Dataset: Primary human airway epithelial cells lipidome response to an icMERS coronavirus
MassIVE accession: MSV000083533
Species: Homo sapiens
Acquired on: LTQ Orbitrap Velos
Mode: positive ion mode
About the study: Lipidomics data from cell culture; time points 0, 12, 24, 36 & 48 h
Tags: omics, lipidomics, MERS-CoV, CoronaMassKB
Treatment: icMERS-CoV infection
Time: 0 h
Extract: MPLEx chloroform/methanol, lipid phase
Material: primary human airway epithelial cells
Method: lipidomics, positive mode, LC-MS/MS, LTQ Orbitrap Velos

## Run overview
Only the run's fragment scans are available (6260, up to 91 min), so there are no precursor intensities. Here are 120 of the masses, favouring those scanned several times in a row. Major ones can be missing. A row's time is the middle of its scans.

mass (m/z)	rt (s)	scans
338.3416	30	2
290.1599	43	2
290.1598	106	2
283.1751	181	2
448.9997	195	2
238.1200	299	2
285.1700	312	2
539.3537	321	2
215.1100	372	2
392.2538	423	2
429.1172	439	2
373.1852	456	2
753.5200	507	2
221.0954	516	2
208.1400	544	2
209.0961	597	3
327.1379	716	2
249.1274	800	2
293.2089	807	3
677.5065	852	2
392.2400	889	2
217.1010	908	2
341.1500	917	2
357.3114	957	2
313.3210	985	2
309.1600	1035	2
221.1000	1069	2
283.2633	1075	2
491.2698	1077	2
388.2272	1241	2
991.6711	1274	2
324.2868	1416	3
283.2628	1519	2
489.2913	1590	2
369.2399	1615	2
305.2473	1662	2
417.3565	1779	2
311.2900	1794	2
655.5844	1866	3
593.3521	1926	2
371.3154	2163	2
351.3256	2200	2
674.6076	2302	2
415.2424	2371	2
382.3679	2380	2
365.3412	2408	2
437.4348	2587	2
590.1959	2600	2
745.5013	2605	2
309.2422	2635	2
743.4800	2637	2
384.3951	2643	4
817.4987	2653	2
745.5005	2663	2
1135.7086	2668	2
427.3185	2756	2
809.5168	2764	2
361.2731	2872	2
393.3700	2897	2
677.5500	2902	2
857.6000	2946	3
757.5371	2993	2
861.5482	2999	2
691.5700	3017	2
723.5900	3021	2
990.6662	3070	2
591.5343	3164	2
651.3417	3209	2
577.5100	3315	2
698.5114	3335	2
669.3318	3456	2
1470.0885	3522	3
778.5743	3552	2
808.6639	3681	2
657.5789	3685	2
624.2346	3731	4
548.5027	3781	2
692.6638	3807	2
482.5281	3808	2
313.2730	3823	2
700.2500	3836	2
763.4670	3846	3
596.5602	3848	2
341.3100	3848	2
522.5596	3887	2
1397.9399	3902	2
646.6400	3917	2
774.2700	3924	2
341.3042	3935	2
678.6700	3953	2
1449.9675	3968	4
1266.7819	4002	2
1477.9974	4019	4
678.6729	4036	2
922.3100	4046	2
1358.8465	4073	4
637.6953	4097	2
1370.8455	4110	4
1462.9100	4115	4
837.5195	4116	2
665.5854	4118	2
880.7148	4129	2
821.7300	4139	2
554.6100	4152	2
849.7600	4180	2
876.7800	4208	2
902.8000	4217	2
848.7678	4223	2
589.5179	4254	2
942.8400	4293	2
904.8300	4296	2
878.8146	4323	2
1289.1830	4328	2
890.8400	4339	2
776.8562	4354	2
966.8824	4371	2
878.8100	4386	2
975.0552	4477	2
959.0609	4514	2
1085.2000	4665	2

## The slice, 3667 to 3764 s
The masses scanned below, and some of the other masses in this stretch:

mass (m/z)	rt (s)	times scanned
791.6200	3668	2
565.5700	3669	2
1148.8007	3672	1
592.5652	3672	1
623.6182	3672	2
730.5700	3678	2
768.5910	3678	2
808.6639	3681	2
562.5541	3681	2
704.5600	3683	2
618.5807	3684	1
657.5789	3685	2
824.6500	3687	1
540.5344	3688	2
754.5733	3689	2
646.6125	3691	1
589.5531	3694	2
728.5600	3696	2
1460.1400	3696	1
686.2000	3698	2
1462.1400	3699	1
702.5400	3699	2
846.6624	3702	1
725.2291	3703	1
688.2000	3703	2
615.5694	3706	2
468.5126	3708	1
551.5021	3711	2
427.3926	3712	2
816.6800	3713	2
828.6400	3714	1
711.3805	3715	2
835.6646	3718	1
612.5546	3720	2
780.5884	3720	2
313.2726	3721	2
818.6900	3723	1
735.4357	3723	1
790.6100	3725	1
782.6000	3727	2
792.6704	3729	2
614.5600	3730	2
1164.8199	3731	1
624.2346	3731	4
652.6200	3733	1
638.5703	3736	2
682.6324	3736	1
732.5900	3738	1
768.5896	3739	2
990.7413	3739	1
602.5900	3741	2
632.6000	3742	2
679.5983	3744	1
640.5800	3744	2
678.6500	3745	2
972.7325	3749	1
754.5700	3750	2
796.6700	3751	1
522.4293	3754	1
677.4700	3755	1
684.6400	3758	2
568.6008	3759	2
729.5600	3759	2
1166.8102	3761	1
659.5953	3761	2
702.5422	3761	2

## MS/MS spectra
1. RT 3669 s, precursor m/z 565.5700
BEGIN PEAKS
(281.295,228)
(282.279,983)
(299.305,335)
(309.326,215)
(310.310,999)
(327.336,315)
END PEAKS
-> Likely N-[2-(hexadecanoylamino)ethyl]octadecanamide, CCCCCCCCCCCCCCCCCC(=O)NCCNC(=O)CCCCCCCCCCCCCCC or a close isomer (C36H72N2O2, [M+H]+). Confidence 0.73. Likely class: Fatty Acyls.
Annotated peaks: 327.336 = C20H43N2O+; 310.310 = C20H40NO+; 309.326 = C20H41N2+; 299.305 = C18H39N2O+; 282.279 = C18H36NO+; 281.295 = C18H37N2+

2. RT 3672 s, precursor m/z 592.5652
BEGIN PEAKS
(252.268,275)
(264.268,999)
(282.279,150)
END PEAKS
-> Level 3: Cer 18:1;O2/20:1 | C38H73NO3 | [M+H]+. Double-bond positions are not determined.
Annotated peaks: 282.279 = C18H36NO+; 264.268 = C18H34N+; 252.268 = C17H34N+

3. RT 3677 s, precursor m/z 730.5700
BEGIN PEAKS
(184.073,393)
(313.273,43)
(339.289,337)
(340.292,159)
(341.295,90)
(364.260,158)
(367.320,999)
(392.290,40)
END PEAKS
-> The ion is C41H81NO7P+. Confidence 0.99. Likely class: Glycerophospholipids.
Annotated peaks: 392.290 = C20H43NO4P+; 367.320 = C23H43O3+; 364.260 = C18H39NO4P+; 339.289 = C21H39O3+; 313.273 = C19H37O3+; 184.073 = C5H15NO4P+

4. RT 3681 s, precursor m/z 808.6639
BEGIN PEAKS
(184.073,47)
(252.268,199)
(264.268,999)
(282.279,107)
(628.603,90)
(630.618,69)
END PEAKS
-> Fragments are those of a hexosylceramide. Mass fits HexCer 18:1;O2/24:2, C48H89NO8, as [M+H]+.
Annotated peaks: 630.618 = C42H80NO2+; 628.603 = C42H78NO2+; 282.279 = C18H36NO+; 264.268 = C18H34N+; 252.268 = C17H34N+

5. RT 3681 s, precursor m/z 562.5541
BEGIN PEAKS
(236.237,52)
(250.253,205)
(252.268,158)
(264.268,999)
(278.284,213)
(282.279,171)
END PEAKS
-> ceramide; Cer 18:1;O2/19:0; C37H73NO3; [M+H-H2O]+.
Annotated peaks: 282.279 = C18H36NO+; 278.284 = C19H36N+; 264.268 = C18H34N+; 252.268 = C17H34N+; 250.253 = C17H32N+; 236.237 = C16H30N+

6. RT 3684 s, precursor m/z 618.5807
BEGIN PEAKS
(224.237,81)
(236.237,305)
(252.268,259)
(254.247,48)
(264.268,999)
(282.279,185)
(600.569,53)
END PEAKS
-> Level 3: Cer 40:3;O2 | C40H75NO3 | [M+H]+.
Annotated peaks: 600.569 = C40H74NO2+; 282.279 = C18H36NO+; 264.268 = C18H34N+; 254.247 = C16H32NO+; 252.268 = C17H34N+; 236.237 = C16H30N+; 224.237 = C15H30N+

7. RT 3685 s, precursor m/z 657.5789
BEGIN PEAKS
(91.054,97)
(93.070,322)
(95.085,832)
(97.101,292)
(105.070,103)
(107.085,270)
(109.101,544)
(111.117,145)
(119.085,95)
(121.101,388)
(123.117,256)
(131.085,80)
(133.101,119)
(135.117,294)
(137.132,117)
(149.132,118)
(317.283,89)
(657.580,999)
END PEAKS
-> Likely formula C43H78O5 ([M+H-H2O]+, ion C43H77O4+). Confidence 0.93.
Annotated peaks: 657.580 = C43H77O4+ precursor; 317.283 = C22H37O+; 149.132 = C11H17+; 137.132 = C10H17+; 135.117 = C10H15+; 133.101 = C10H13+; 131.085 = C10H11+; 123.117 = C9H15+; 121.101 = C9H13+; 119.085 = C9H11+; 111.117 = C8H15+; 109.101 = C8H13+; 107.085 = C8H11+; 105.070 = C8H9+; 97.101 = C7H13+; 95.085 = C7H11+; 93.070 = C7H9+; 91.054 = C7H7+

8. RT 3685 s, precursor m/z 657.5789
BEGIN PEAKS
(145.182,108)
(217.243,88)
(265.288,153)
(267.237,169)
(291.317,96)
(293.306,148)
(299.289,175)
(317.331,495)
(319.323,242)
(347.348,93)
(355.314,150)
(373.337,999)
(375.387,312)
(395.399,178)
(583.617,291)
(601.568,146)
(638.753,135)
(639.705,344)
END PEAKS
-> The ion is C43H77O4+. This scan alone may not settle the call. Much of the strong signal is not assigned to this ion.

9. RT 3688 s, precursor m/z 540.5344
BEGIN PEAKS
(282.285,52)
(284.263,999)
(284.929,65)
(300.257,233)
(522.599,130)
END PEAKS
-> Best ion formula, uncertain: C34H70NO3+. Much of the strong signal is not assigned to this ion.

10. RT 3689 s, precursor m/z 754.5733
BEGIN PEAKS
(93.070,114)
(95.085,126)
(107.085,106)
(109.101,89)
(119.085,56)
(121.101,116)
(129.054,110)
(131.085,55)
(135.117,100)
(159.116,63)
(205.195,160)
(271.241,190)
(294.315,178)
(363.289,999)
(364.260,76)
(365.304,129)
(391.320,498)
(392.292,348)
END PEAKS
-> The ion is C43H81NO7P+. Confidence 1.00. Likely class: Glycerophospholipids.
Annotated peaks: 391.320 = C25H43O3+; 365.304 = C23H41O3+; 364.260 = C18H39NO4P+; 363.289 = C23H39O3+; 294.315 = C20H40N+; 271.241 = C20H31+; 205.195 = C15H25+; 159.116 = C12H15+; 135.117 = C10H15+; 131.085 = C10H11+; 129.054 = C6H9O3+; 121.101 = C9H13+; 119.085 = C9H11+; 109.101 = C8H13+; 107.085 = C8H11+; 95.085 = C7H11+; 93.070 = C7H9+

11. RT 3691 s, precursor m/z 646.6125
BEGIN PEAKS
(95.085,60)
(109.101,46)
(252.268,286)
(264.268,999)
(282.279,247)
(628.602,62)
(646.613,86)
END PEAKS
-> Fragments are those of a ceramide. Mass fits Cer 18:1;O2/24:2, C42H79NO3, as [M+H]+.
Annotated peaks: 646.613 = C42H80NO3+ precursor; 628.602 = C42H78NO2+; 282.279 = C18H36NO+; 264.268 = C18H34N+; 252.268 = C17H34N+; 109.101 = C8H13+; 95.085 = C7H11+

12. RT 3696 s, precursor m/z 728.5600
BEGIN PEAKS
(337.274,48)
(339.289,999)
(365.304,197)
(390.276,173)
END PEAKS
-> Likely formula C41H78NO7P ([M+H]+, ion C41H79NO7P+). Confidence 0.96. Likely class: Glycerophospholipids.
Annotated peaks: 365.304 = C23H41O3+; 339.289 = C21H39O3+; 337.274 = C21H37O3+

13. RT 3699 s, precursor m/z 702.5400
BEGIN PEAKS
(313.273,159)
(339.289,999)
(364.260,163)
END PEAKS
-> Likely formula C39H76NO7P ([M+H]+, ion C39H77NO7P+). Confidence 0.98.
Annotated peaks: 364.260 = C18H39NO4P+; 339.289 = C21H39O3+; 313.273 = C19H37O3+

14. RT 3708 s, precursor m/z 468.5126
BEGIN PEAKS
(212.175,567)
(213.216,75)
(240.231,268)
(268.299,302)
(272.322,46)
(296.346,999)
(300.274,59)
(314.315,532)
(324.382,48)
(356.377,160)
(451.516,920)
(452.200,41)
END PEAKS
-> Best ion formula, uncertain: C31H66NO+. Much of the strong signal is not assigned to this ion.

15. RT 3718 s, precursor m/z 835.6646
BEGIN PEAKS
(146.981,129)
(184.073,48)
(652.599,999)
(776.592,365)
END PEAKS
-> [M+Na]+ of SM 42:2;O2, C47H93N2O6P. Confidence 0.94.
Annotated peaks: 776.592 = C44H84NNaO6P+; 146.981 = C2H5NaO4P+

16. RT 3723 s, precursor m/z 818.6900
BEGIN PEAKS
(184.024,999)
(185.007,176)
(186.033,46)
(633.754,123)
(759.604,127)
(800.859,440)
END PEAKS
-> Best ion formula, uncertain: C50H92NO7+. This scan alone may not settle the call. Confidence 0.54.
Annotated peaks: 185.007 = C7H5O6+; 184.024 = C7H6NO5+

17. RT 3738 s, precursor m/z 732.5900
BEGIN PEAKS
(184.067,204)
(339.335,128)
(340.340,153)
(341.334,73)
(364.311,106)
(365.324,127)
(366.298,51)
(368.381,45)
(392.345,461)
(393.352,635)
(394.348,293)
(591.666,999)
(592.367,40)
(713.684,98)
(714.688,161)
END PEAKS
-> Best ion formula, uncertain: C41H83NO7P+. Much of the strong signal is not assigned to this ion.

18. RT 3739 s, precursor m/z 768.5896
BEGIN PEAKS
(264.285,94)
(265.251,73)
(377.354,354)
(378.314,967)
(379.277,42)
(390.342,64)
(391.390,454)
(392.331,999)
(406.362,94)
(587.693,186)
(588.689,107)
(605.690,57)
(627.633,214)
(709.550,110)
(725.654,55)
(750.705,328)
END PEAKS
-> The ion is C44H83NO7P+. This scan alone may not settle the call. Confidence 0.96.
Annotated peaks: 709.550 = C42H78O6P+; 627.633 = C43H81NO+•; 392.331 = C28H42N+; 391.390 = C27H51O+; 265.251 = C18H33O+

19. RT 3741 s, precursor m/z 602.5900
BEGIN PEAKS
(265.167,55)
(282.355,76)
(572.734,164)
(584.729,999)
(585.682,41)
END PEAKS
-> The ion is C40H76NO2+. This scan alone may not settle the call. Much of the strong signal is not assigned to this ion.

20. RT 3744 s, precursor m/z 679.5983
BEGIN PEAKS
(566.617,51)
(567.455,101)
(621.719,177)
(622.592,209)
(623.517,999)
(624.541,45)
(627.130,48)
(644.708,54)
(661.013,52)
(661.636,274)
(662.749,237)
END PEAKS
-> Best ion formula, uncertain: C41H79N2O5+. Another ion of the same compound would help confirm this. Much of the strong signal is not assigned to this ion.

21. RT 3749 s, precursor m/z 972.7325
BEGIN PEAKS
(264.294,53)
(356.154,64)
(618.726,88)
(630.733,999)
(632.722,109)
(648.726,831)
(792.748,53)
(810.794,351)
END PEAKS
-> The ion is C54H102NO13+. This scan alone may not settle the call.

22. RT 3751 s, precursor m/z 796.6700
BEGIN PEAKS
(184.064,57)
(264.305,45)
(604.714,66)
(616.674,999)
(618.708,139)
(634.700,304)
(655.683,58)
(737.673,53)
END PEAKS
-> Likely formula C47H89NO8 ([M+H]+, ion C47H90NO8+). This scan alone may not settle the call. Confidence 0.81.
Annotated peaks: 616.674 = C43H86N+

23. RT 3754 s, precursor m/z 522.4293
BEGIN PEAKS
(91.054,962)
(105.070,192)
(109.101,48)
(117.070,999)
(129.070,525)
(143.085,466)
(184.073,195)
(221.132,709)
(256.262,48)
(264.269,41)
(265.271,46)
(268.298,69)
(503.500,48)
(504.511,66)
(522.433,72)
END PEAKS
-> Candidate ion formulas, none certain: C35H56NO2+ 0.87. Under C35H56NO2+: peaks explained: 268.298 C18H38N+, 264.269 C18H34N+, 256.262 C16H34NO+, 221.132 C17H17+, 143.085 C11H11+, 129.070 C10H9+, 117.070 C9H9+, 109.101 C8H13+, 105.070 C8H9+, 91.054 C7H7+. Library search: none.

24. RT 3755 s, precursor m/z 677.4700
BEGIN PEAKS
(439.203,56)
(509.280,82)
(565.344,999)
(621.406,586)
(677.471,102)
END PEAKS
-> Best ion formula, uncertain: C43H66O4P+. Confidence 0.52.
Annotated peaks: 677.471 = C43H66O4P+ precursor; 621.406 = C39H58O4P+; 565.344 = C35H50O4P+; 509.280 = C31H42O4P+; 439.203 = C26H32O4P+

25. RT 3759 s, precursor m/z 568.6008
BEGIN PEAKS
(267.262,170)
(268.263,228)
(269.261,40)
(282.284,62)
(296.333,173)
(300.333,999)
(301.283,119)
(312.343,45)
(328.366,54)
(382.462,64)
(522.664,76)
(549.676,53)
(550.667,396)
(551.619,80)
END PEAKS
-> Best ion formula, uncertain: C37H78NO2+.

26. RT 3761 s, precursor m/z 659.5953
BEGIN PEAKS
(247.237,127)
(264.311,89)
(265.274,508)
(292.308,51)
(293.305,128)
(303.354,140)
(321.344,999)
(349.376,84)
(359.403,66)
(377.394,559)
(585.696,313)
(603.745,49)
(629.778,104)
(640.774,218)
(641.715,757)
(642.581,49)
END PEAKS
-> The ion is C43H79O4+. This scan alone may not settle the call. Much of the strong signal is not assigned to this ion.

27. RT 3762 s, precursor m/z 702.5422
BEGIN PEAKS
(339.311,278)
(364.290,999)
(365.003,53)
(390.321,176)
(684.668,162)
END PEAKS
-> A weak lead: PE 34:0, C39H78NO8P, [M+H-H2O]+. Confidence 0.62.

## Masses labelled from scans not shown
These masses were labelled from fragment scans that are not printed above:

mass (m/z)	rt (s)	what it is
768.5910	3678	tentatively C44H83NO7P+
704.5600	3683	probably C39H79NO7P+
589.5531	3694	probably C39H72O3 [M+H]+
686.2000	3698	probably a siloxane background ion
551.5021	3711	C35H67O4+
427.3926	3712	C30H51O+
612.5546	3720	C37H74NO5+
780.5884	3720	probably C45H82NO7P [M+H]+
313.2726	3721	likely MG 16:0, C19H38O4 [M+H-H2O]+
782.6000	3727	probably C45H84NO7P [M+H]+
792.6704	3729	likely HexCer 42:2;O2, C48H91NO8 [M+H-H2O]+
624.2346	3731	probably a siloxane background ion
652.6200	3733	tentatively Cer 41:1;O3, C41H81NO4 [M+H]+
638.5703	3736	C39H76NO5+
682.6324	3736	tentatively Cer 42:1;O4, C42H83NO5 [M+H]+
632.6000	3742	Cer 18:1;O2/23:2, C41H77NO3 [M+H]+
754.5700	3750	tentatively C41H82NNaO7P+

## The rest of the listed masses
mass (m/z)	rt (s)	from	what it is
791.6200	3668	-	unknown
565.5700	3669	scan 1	likely N-[2-(hexadecanoylamino)ethyl]octadecanamide or an isomer, C36H72N2O2 [M+H]+, usually a lab contaminant
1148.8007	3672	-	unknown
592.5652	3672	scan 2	Cer 18:1;O2/20:1, C38H73NO3 [M+H]+
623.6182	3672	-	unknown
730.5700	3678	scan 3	C41H81NO7P+
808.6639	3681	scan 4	HexCer 18:1;O2/24:2, C48H89NO8 [M+H]+
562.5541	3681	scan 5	Cer 18:1;O2/19:0, C37H73NO3 [M+H-H2O]+
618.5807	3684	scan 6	Cer 40:3;O2, C40H75NO3 [M+H]+
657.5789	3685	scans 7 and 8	probably C43H78O5 [M+H-H2O]+
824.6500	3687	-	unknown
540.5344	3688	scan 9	tentatively C34H70NO3+ (the spectrum may be mixed)
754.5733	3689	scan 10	C43H81NO7P+
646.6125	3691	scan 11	Cer 18:1;O2/24:2, C42H79NO3 [M+H]+
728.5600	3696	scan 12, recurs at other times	probably C41H78NO7P [M+H]+ (perhaps background, or a peak's tail)
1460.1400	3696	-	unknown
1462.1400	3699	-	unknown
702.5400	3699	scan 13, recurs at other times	probably C39H76NO7P [M+H]+ (perhaps background, or a peak's tail)
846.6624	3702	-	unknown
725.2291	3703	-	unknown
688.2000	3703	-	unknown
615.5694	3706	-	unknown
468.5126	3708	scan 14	tentatively C31H66NO+ (the spectrum may be mixed)
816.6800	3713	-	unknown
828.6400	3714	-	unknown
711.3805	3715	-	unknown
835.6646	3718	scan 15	SM 42:2;O2, C47H93N2O6P [M+Na]+
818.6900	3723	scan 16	tentatively C50H92NO7+
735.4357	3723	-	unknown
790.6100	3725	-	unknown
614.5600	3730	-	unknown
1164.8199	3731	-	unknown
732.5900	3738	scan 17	tentatively C41H83NO7P+ (the spectrum may be mixed)
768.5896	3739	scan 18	probably C44H83NO7P+
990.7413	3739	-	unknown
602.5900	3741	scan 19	probably C40H76NO2+ (the spectrum may be mixed)
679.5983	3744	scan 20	tentatively C41H79N2O5+ (the spectrum may be mixed)
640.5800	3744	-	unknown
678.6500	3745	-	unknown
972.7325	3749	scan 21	probably C54H102NO13+
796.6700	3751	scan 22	probably C47H89NO8 [M+H]+
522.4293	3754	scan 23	unknown
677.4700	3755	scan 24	tentatively C43H66O4P+
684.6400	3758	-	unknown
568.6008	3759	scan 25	tentatively C37H78NO2+
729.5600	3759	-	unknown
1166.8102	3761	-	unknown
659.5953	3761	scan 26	probably C43H79O4+ (the spectrum may be mixed)
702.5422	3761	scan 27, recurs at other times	tentatively PE 34:0, C39H78NO8P [M+H-H2O]+ (perhaps background, or a peak's tail)